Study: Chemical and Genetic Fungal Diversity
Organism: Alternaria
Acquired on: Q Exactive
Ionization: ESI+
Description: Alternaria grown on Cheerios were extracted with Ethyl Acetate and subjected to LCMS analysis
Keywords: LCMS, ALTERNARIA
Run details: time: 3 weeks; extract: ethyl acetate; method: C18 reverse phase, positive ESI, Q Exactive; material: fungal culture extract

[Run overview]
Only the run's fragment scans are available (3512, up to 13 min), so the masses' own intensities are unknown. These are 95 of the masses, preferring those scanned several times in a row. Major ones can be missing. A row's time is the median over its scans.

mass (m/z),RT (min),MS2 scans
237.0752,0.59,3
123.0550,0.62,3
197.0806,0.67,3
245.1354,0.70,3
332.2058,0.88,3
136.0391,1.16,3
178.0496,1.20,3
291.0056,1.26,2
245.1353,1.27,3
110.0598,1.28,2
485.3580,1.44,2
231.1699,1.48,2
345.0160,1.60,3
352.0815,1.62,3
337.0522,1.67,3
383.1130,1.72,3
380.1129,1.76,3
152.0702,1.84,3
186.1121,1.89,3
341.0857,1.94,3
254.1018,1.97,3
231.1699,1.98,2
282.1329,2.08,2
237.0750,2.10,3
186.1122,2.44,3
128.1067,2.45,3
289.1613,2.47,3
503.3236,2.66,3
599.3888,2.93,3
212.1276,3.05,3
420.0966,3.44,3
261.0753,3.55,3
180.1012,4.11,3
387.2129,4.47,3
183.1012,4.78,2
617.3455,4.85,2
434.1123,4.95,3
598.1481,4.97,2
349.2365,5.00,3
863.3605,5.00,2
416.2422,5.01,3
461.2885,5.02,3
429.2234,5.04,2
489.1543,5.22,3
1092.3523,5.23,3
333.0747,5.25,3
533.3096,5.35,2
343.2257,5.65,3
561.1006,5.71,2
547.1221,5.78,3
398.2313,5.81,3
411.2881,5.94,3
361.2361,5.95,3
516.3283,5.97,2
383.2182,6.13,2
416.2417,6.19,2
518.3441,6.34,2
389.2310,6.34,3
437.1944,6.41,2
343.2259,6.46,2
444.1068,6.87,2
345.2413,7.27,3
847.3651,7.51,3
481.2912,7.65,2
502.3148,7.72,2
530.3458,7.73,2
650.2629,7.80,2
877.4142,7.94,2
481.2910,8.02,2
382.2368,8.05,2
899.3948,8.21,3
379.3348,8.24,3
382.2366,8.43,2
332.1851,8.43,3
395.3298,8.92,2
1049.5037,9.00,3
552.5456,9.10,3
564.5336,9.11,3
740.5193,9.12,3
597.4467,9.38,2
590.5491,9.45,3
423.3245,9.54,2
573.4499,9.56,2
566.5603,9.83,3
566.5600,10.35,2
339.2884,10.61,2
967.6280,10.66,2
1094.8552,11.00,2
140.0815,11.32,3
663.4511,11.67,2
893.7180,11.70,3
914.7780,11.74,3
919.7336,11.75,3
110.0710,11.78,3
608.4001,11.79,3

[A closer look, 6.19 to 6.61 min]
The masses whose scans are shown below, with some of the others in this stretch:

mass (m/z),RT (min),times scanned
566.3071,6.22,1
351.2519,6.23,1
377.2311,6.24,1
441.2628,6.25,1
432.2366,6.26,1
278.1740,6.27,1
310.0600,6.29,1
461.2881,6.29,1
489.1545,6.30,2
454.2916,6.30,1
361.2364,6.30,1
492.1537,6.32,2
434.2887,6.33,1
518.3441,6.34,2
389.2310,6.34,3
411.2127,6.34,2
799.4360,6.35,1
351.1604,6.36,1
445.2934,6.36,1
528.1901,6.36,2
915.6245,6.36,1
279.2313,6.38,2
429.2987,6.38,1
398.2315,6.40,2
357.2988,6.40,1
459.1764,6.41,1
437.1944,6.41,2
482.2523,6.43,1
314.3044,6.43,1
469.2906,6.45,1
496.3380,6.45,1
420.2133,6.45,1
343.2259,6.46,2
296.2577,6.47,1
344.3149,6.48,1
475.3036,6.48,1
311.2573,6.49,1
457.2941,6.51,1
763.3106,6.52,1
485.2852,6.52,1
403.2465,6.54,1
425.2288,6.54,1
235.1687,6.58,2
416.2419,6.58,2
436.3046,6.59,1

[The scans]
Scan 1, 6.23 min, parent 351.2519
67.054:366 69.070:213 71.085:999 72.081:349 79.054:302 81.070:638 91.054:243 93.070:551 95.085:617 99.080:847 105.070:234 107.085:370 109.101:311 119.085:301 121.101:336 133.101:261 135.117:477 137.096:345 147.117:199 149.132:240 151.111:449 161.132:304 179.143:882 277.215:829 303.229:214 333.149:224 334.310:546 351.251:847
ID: Ion formula C21H35O4+; adduct and structure open.
Peak formulas, by exact mass: 351.251 C21H35O4+ precursor; 277.215 C18H29O2+ (loss of C3H6O2); 179.143 C12H19O+; 161.132 C12H17+; 151.111 C10H15O+; 149.132 C11H17+; 147.117 C11H15+; 137.096 C9H13O+; 135.117 C10H15+; 133.101 C10H13+; 121.101 C9H13+; 119.085 C9H11+; 109.101 C8H13+; 107.085 C8H11+; 105.070 C8H9+; 99.080 C6H11O+; 95.085 C7H11+; 93.070 C7H9+; 91.054 C7H7+; 81.070 C6H9+; 79.054 C6H7+; 71.085 C5H11+; 69.070 C5H9+; 67.054 C5H7+

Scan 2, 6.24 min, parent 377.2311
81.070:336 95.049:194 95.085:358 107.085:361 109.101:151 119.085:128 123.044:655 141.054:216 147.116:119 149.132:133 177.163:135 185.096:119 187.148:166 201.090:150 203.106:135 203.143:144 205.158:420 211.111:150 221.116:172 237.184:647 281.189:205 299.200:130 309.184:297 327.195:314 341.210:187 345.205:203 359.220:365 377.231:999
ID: Ion formula C22H33O5+; adduct and structure open. Class: Prenol lipids.
Peak formulas, by exact mass: 377.231 C22H33O5+ precursor; 359.220 C22H31O4+ (loss of H2O); 345.205 C21H29O4+ (loss of CH4O); 341.210 C22H29O3+ (loss of 2 H2O); 327.195 C21H27O3+; 309.184 C21H25O2+; 299.200 C20H27O2+ (loss of C2H6O3); 281.189 C20H25O+; 237.184 C15H25O2+; 221.116 C13H17O3+; 205.158 C14H21O+; 203.143 C14H19O+; 203.106 C13H15O2+; 201.090 C13H13O2+; 187.148 C14H19+; 185.096 C13H13O+; 177.163 C13H21+; 149.132 C11H17+; 147.116 C11H15+; 141.054 C7H9O3+; 123.044 C7H7O2+; 119.085 C9H11+; 109.101 C8H13+; 107.085 C8H11+; 95.085 C7H11+; 95.049 C6H7O+; 81.070 C6H9+

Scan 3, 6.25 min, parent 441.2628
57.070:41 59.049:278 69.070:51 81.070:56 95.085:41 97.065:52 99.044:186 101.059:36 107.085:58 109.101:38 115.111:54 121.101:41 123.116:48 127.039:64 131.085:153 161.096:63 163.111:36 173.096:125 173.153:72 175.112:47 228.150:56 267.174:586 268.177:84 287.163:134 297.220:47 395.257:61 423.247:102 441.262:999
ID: Ion formula C27H37O5+; adduct and structure open. Class: Steroids and steroid derivatives.
Peak formulas, by exact mass: 441.262 C27H37O5+ precursor; 395.257 C26H35O3+ (loss of CH2O2); 297.220 C21H29O+; 287.163 C18H23O3+; 267.174 C19H23O+; 175.112 C12H15O+; 173.153 C10H21O2+; 173.096 C12H13O+; 163.111 C11H15O+; 161.096 C11H13O+; 131.085 C10H11+; 127.039 C6H7O3+; 123.116 C9H15+; 121.101 C9H13+; 115.111 C7H15O+; 109.101 C8H13+; 107.085 C8H11+; 101.059 C5H9O2+; 99.044 C5H7O2+; 97.065 C6H9O+; 95.085 C7H11+; 81.070 C6H9+; 69.070 C5H9+; 59.049 C3H7O+; 57.070 C4H9+

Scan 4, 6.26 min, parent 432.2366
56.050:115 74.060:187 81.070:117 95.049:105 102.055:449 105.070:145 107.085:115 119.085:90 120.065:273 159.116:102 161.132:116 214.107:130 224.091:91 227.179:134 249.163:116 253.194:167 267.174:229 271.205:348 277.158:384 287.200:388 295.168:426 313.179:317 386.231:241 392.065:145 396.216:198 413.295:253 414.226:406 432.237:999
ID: Ion formula C24H34NO6+; adduct and structure open.
Peak formulas, by exact mass: 432.237 C24H34NO6+ precursor; 414.226 C24H32NO5+ (loss of H2O); 396.216 C24H30NO4+ (loss of 2 H2O); 386.231 C23H32NO4+ (loss of CH2O2); 313.179 C20H25O3+; 295.168 C20H23O2+; 287.200 C19H27O2+; 271.205 C19H27O+; 267.174 C19H23O+; 253.194 C19H25+; 249.163 C19H21+; 227.179 C17H23+; 224.091 C11H14NO4+; 214.107 C10H16NO4+; 161.132 C12H17+; 159.116 C12H15+; 120.065 C4H10NO3+; 119.085 C9H11+; 107.085 C8H11+; 105.070 C8H9+; 102.055 C4H8NO2+; 95.049 C6H7O+; 81.070 C6H9+; 74.060 C3H8NO+; 56.050 C3H6N+

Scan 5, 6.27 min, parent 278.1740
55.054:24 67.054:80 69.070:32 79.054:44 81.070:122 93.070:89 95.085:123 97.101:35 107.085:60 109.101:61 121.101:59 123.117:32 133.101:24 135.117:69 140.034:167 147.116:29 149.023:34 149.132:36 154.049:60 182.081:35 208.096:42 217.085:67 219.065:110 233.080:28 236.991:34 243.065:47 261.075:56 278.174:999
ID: Likely formula C16H23NO3 ([M+H]+, ion C16H24NO3+).
Peak formulas, by exact mass: 278.174 C16H24NO3+ precursor; 208.096 C11H14NO3+ (loss of C5H10); 182.081 C9H12NO3+ (loss of C7H12); 154.049 C7H8NO3+; 149.132 C11H17+; 149.023 C8H5O3+; 147.116 C11H15+; 140.034 C6H6NO3+; 135.117 C10H15+; 133.101 C10H13+; 123.117 C9H15+; 121.101 C9H13+; 109.101 C8H13+; 107.085 C8H11+; 97.101 C7H13+; 95.085 C7H11+; 93.070 C7H9+; 81.070 C6H9+; 79.054 C6H7+; 69.070 C5H9+; 67.054 C5H7+; 55.054 C4H7+
Structure candidates for C16H23NO3 [M+H]+, most likely first: 18% Cordypyridone B, C=CC1(C)CC(C)CC(C)C1c1c(O)ccn(O)c1=O; 8% CC1CC(C)C2c3c(ccn(O)c3=O)OC(C)C2(C)C1; 4% Asperpyridone A, COn1ccc2c(c1=O)C1C(C)CC(C)CC1C(C)O2; 4% Hypocrellutin A, CC1CC(C)C2c3c(ccn(O)c3=O)OC(C)(C1)C2C; 3% Methyl pyridoxatin, C=CC1CC(C)CC(C)C1c1c(O)ccn(OC)c1=O; 63% something else

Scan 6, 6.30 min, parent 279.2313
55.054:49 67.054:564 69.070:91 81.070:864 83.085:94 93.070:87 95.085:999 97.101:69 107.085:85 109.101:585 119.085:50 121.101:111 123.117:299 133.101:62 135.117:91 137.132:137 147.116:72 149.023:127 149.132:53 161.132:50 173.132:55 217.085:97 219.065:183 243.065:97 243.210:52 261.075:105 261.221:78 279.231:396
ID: Ion formula C18H31O2+; adduct and structure open.
Peak formulas, by exact mass: 279.231 C18H31O2+ precursor; 261.221 C18H29O+ (loss of H2O); 243.210 C18H27+ (loss of 2 H2O); 161.132 C12H17+; 149.132 C11H17+; 147.116 C11H15+; 137.132 C10H17+; 135.117 C10H15+; 133.101 C10H13+; 123.117 C9H15+; 121.101 C9H13+; 119.085 C9H11+; 109.101 C8H13+; 107.085 C8H11+; 97.101 C7H13+; 95.085 C7H11+; 93.070 C7H9+; 83.085 C6H11+; 81.070 C6H9+; 69.070 C5H9+; 67.054 C5H7+; 55.054 C4H7+

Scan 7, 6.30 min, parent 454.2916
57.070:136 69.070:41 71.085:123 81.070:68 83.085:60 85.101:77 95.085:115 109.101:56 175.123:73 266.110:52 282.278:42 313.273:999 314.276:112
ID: Level 3: LPE 16:0 | C21H44NO7P | [M+H]+. The spectrum gives chain length, not branching or attachment site.
Peak formulas, by exact mass: 313.273 C19H37O3+; 282.278 C18H36NO+; 109.101 C8H13+; 95.085 C7H11+; 85.101 C6H13+; 83.085 C6H11+; 81.070 C6H9+; 71.085 C5H11+; 69.070 C5H9+; 57.070 C4H9+

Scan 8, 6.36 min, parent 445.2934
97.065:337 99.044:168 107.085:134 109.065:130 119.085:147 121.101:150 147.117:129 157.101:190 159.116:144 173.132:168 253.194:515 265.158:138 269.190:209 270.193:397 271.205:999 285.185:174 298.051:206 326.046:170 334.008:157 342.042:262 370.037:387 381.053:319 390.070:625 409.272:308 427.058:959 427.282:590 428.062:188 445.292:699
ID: Likely formula C27H40O5 ([M+H]+, ion C27H41O5+). Class: Steroids and steroid derivatives.
Peak formulas, by exact mass: 445.292 C27H41O5+ precursor; 427.282 C27H39O4+ (loss of H2O); 409.272 C27H37O3+ (loss of 2 H2O); 285.185 C19H25O2+; 271.205 C19H27O+; 269.190 C19H25O+; 253.194 C19H25+; 173.132 C13H17+; 159.116 C12H15+; 157.101 C12H13+; 147.117 C11H15+; 121.101 C9H13+; 119.085 C9H11+; 109.065 C7H9O+; 107.085 C8H11+; 99.044 C5H7O2+; 97.065 C6H9O+

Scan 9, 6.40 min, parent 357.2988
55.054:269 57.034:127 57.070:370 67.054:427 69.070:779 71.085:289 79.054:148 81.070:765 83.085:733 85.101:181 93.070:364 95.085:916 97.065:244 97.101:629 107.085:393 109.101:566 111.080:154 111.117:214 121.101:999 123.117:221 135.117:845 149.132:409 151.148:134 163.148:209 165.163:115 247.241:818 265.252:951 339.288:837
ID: Lipid MG 18:1 (C21H40O4, [M+H]+), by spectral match. Class: monoacylglycerol.
Peak formulas, by exact mass: 339.288 C21H39O3+ (loss of H2O); 265.252 C18H33O+ (loss of C3H8O3); 247.241 C18H31+; 165.163 C12H21+; 163.148 C12H19+; 151.148 C11H19+; 149.132 C11H17+; 135.117 C10H15+; 123.117 C9H15+; 121.101 C9H13+; 111.117 C8H15+; 111.080 C7H11O+; 109.101 C8H13+; 107.085 C8H11+; 97.101 C7H13+; 97.065 C6H9O+; 95.085 C7H11+; 93.070 C7H9+; 85.101 C6H13+; 83.085 C6H11+; 81.070 C6H9+; 79.054 C6H7+; 71.085 C5H11+; 69.070 C5H9+; 67.054 C5H7+; 57.070 C4H9+; 57.034 C3H5O+; 55.054 C4H7+

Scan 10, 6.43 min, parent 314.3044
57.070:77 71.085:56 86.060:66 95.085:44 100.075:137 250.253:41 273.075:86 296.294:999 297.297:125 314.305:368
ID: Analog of SPB 18:0;O; mass difference +27.9949, +CO. Ion C19H40NO2+, neutral C19H39NO2. The formula is firmer than the structure.
Peak formulas, by exact mass: 314.305 C19H40NO2+ precursor; 296.294 C19H38NO+ (loss of H2O); 86.060 C4H8NO+; 71.085 C5H11+; 57.070 C4H9+

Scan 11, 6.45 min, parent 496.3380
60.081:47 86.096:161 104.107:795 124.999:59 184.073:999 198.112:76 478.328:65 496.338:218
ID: [M+H]+ of LPC 16:0, C24H50NO7P (rule-based lipid annotation). Branching and the place of the chain on the backbone are not determined.
Peak formulas, by exact mass: 496.338 C24H51NO7P+ precursor; 478.328 C24H49NO6P+ (loss of H2O); 198.112 C10H16NO3+; 184.073 C5H15NO4P+; 124.999 C2H6O4P+; 104.107 C5H14NO+; 86.096 C5H12N+; 60.081 C3H10N+

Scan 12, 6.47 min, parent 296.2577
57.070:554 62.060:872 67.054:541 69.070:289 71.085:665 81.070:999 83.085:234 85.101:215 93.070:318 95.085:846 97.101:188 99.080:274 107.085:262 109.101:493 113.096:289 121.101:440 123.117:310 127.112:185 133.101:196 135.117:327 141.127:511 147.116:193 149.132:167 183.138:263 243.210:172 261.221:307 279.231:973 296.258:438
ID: [M+H]+ of NAE 16:2, C18H33NO2 (rule-based lipid annotation).
Peak formulas, by exact mass: 296.258 C18H34NO2+ precursor; 279.231 C18H31O2+ (loss of NH3); 261.221 C18H29O+ (loss of H2O + NH3); 243.210 C18H27+ (loss of 2 H2O + NH3); 183.138 C11H19O2+; 149.132 C11H17+; 147.116 C11H15+; 141.127 C9H17O+; 135.117 C10H15+; 133.101 C10H13+; 127.112 C8H15O+; 123.117 C9H15+; 121.101 C9H13+; 113.096 C7H13O+; 109.101 C8H13+; 107.085 C8H11+; 99.080 C6H11O+; 97.101 C7H13+; 95.085 C7H11+; 93.070 C7H9+; 85.101 C6H13+; 83.085 C6H11+; 81.070 C6H9+; 71.085 C5H11+; 69.070 C5H9+; 67.054 C5H7+; 62.060 C2H8NO+; 57.070 C4H9+

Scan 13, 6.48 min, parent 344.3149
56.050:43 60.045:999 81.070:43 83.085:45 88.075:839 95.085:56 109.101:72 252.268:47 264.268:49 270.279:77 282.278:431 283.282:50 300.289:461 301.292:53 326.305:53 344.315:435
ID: Likely formula C20H41NO3 ([M+H]+, ion C20H42NO3+).
Peak formulas, by exact mass: 344.315 C20H42NO3+ precursor; 326.305 C20H40NO2+ (loss of H2O); 300.289 C18H38NO2+ (loss of C2H4O); 282.278 C18H36NO+ (loss of C2H6O2); 270.279 C17H36NO+ (loss of C3H6O2); 264.268 C18H34N+; 252.268 C17H34N+ (loss of C3H8O3); 109.101 C8H13+; 95.085 C7H11+; 88.075 C4H10NO+; 83.085 C6H11+; 81.070 C6H9+; 60.045 C2H6NO+; 56.050 C3H6N+
Structure candidates for C20H41NO3 [M+H]+, most likely first: 39% 4-(hydroxymethyl)-2-methyl-6-tetradecyl-1,3-oxazinan-5-ol, CCCCCCCCCCCCCCC1OC(C)NC(CO)C1O; 61% something else

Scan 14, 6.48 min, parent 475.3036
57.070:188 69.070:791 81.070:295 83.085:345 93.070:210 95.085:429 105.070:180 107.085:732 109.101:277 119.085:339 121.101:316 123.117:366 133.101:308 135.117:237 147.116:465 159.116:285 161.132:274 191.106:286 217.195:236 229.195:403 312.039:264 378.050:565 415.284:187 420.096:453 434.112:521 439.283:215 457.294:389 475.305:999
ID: Ion formula C28H43O6+; adduct and structure open.
Peak formulas, by exact mass: 475.305 C28H43O6+ precursor; 457.294 C28H41O5+ (loss of H2O); 439.283 C28H39O4+ (loss of 2 H2O); 415.284 C26H39O4+ (loss of C2H4O2); 229.195 C17H25+; 217.195 C16H25+; 191.106 C12H15O2+; 161.132 C12H17+; 159.116 C12H15+; 147.116 C11H15+; 135.117 C10H15+; 133.101 C10H13+; 123.117 C9H15+; 121.101 C9H13+; 119.085 C9H11+; 109.101 C8H13+; 107.085 C8H11+; 105.070 C8H9+; 95.085 C7H11+; 93.070 C7H9+; 83.085 C6H11+; 81.070 C6H9+; 69.070 C5H9+; 57.070 C4H9+

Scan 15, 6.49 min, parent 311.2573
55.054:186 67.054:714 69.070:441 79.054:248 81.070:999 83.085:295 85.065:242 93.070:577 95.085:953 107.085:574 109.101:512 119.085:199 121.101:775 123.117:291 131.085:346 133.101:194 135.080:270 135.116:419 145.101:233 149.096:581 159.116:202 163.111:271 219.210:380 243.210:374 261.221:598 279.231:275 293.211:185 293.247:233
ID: Ion formula C19H35O3+; adduct and structure open. Class: Fatty Acyls.
Peak formulas, by exact mass: 293.247 C19H33O2+ (loss of H2O); 279.231 C18H31O2+ (loss of CH4O); 261.221 C18H29O+; 243.210 C18H27+; 219.210 C16H27+ (loss of C3H8O3); 163.111 C11H15O+; 159.116 C12H15+; 149.096 C10H13O+; 145.101 C11H13+; 135.116 C10H15+; 135.080 C9H11O+; 133.101 C10H13+; 131.085 C10H11+; 123.117 C9H15+; 121.101 C9H13+; 119.085 C9H11+; 109.101 C8H13+; 107.085 C8H11+; 95.085 C7H11+; 93.070 C7H9+; 85.065 C5H9O+; 83.085 C6H11+; 81.070 C6H9+; 79.054 C6H7+; 69.070 C5H9+; 67.054 C5H7+; 55.054 C4H7+

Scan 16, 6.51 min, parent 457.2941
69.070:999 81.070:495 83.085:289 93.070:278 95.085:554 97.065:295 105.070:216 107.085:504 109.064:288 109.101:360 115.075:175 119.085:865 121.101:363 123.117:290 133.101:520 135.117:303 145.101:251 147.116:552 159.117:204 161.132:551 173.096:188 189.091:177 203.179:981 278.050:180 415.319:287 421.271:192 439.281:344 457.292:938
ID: Ion formula C28H41O5+; adduct and structure open.
Peak formulas, by exact mass: 457.292 C28H41O5+ precursor; 203.179 C15H23+; 189.091 C12H13O2+; 173.096 C12H13O+; 161.132 C12H17+; 159.117 C12H15+; 147.116 C11H15+; 145.101 C11H13+; 135.117 C10H15+; 133.101 C10H13+; 123.117 C9H15+; 121.101 C9H13+; 119.085 C9H11+; 115.075 C6H11O2+; 109.101 C8H13+; 109.064 C7H9O+; 107.085 C8H11+; 105.070 C8H9+; 97.065 C6H9O+; 95.085 C7H11+; 93.070 C7H9+; 83.085 C6H11+; 81.070 C6H9+; 69.070 C5H9+

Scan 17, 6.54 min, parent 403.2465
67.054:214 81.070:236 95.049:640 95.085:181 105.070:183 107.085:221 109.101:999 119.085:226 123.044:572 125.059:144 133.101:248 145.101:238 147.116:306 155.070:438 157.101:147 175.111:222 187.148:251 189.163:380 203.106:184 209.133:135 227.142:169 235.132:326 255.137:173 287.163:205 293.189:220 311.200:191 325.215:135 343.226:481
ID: Likely formula C24H34O5 ([M+H]+, ion C24H35O5+). Class: Prenol lipids.
Peak formulas, by exact mass: 343.226 C22H31O3+ (loss of C2H4O2); 325.215 C22H29O2+ (loss of C2H6O3); 311.200 C21H27O2+ (loss of C3H8O3); 293.189 C21H25O+; 287.163 C18H23O3+; 255.137 C17H19O2+; 235.132 C14H19O3+; 227.142 C16H19O+; 209.133 C16H17+; 203.106 C13H15O2+; 189.163 C14H21+; 187.148 C14H19+; 175.111 C12H15O+; 157.101 C12H13+; 155.070 C8H11O3+; 147.116 C11H15+; 145.101 C11H13+; 133.101 C10H13+; 125.059 C7H9O2+; 123.044 C7H7O2+; 119.085 C9H11+; 109.101 C8H13+; 107.085 C8H11+; 105.070 C8H9+; 95.085 C7H11+; 95.049 C6H7O+; 81.070 C6H9+; 67.054 C5H7+

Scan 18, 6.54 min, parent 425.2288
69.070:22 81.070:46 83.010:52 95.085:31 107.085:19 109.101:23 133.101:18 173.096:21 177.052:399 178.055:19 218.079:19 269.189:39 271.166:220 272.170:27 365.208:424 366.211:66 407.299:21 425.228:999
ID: Comes out with scan 17, and the two masses fit one molecule, C24H34O5, as [M+H]+ there and [M+Na]+ here. That would make the ion C24H34NaO5+.
Peak formulas, by exact mass: 425.228 C24H34NaO5+ precursor; 365.208 C22H30NaO3+ (loss of C2H4O2); 271.166 C16H24NaO2+; 269.189 C19H25O+; 177.052 C8H10NaO3+; 173.096 C12H13O+; 133.101 C10H13+; 109.101 C8H13+; 107.085 C8H11+; 95.085 C7H11+; 83.010 C2H4NaO2+; 81.070 C6H9+; 69.070 C5H9+

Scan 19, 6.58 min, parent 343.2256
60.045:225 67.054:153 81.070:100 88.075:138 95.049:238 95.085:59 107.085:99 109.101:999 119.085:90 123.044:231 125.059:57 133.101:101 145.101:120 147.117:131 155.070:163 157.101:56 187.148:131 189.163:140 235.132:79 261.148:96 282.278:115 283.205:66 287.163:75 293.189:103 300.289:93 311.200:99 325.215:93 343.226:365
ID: Ion formula C22H31O3+; adduct and structure open.
Peak formulas, by exact mass: 343.226 C22H31O3+ precursor; 325.215 C22H29O2+ (loss of H2O); 311.200 C21H27O2+ (loss of CH4O); 293.189 C21H25O+; 287.163 C18H23O3+ (loss of C4H8); 283.205 C20H27O+ (loss of C2H4O2); 261.148 C16H21O3+ (loss of C6H10); 235.132 C14H19O3+; 189.163 C14H21+; 187.148 C14H19+; 157.101 C12H13+; 155.070 C8H11O3+; 147.117 C11H15+; 145.101 C11H13+; 133.101 C10H13+; 125.059 C7H9O2+; 123.044 C7H7O2+; 119.085 C9H11+; 109.101 C8H13+; 107.085 C8H11+; 95.085 C7H11+; 95.049 C6H7O+; 81.070 C6H9+; 67.054 C5H7+

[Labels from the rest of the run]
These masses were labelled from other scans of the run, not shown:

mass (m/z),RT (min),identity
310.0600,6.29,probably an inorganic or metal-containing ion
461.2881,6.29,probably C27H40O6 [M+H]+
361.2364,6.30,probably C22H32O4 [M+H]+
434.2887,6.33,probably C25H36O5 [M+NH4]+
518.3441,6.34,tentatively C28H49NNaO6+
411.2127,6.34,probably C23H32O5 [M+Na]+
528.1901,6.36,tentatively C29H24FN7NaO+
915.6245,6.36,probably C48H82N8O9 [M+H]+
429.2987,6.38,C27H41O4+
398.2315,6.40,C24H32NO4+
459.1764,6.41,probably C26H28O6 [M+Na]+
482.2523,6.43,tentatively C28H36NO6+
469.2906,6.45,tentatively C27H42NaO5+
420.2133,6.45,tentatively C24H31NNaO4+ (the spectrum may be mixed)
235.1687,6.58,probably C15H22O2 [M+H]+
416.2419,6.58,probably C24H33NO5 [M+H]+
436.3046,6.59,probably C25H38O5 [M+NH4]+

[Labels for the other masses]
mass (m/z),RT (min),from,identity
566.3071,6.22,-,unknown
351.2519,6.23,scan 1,C21H35O4+
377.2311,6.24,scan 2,C22H33O5+
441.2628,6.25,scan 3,C27H37O5+
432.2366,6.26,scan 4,C24H34NO6+
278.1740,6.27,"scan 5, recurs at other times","probably C16H23NO3 [M+H]+ (perhaps background, or a peak's tail)"
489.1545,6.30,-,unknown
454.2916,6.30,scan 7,"LPE 16:0, C21H44NO7P [M+H]+"
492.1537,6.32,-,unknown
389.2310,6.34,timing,probably [M+H]+ of the molecule that gives 411.2127 (C23H32O5)
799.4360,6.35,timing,probably [2M+Na]+ of the molecule that gives 411.2127 (C23H32O5)
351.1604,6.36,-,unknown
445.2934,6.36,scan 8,probably C27H40O5 [M+H]+
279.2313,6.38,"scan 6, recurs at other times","C18H31O2+ (perhaps background, or a peak's tail)"
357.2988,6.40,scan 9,"putatively MG 18:1, C21H40O4 [M+H]+"
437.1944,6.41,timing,probably [M+H]+ of the molecule that gives 459.1764 (C26H28O6)
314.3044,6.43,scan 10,C19H40NO2+
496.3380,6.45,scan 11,"LPC 16:0, C24H50NO7P [M+H]+"
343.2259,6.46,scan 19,C22H31O3+
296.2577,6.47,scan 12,"NAE 16:2, C18H33NO2 [M+H]+"
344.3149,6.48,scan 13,probably C20H41NO3 [M+H]+
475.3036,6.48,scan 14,C28H43O6+
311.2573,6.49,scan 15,C19H35O3+
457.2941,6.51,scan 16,C28H41O5+
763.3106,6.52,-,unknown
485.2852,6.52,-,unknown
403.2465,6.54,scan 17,probably C24H34O5 [M+H]+
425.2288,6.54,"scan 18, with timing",probably [M+Na]+ of the molecule that gives 403.2465 (C24H34O5)

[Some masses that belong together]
- At 6.34 min, 3 masses probably come from one molecule, C23H32O5: 411.2127 [M+Na]+, 389.2310 [M+H]+ and 799.4360 [2M+Na]+.
- At 6.41 min, 2 masses probably come from one molecule, C26H28O6: 459.1764 [M+Na]+ and 437.1944 [M+H]+.
- At 6.54 min, 2 masses probably come from one molecule, C24H34O5: 403.2465 [M+H]+ and 425.2288 [M+Na]+.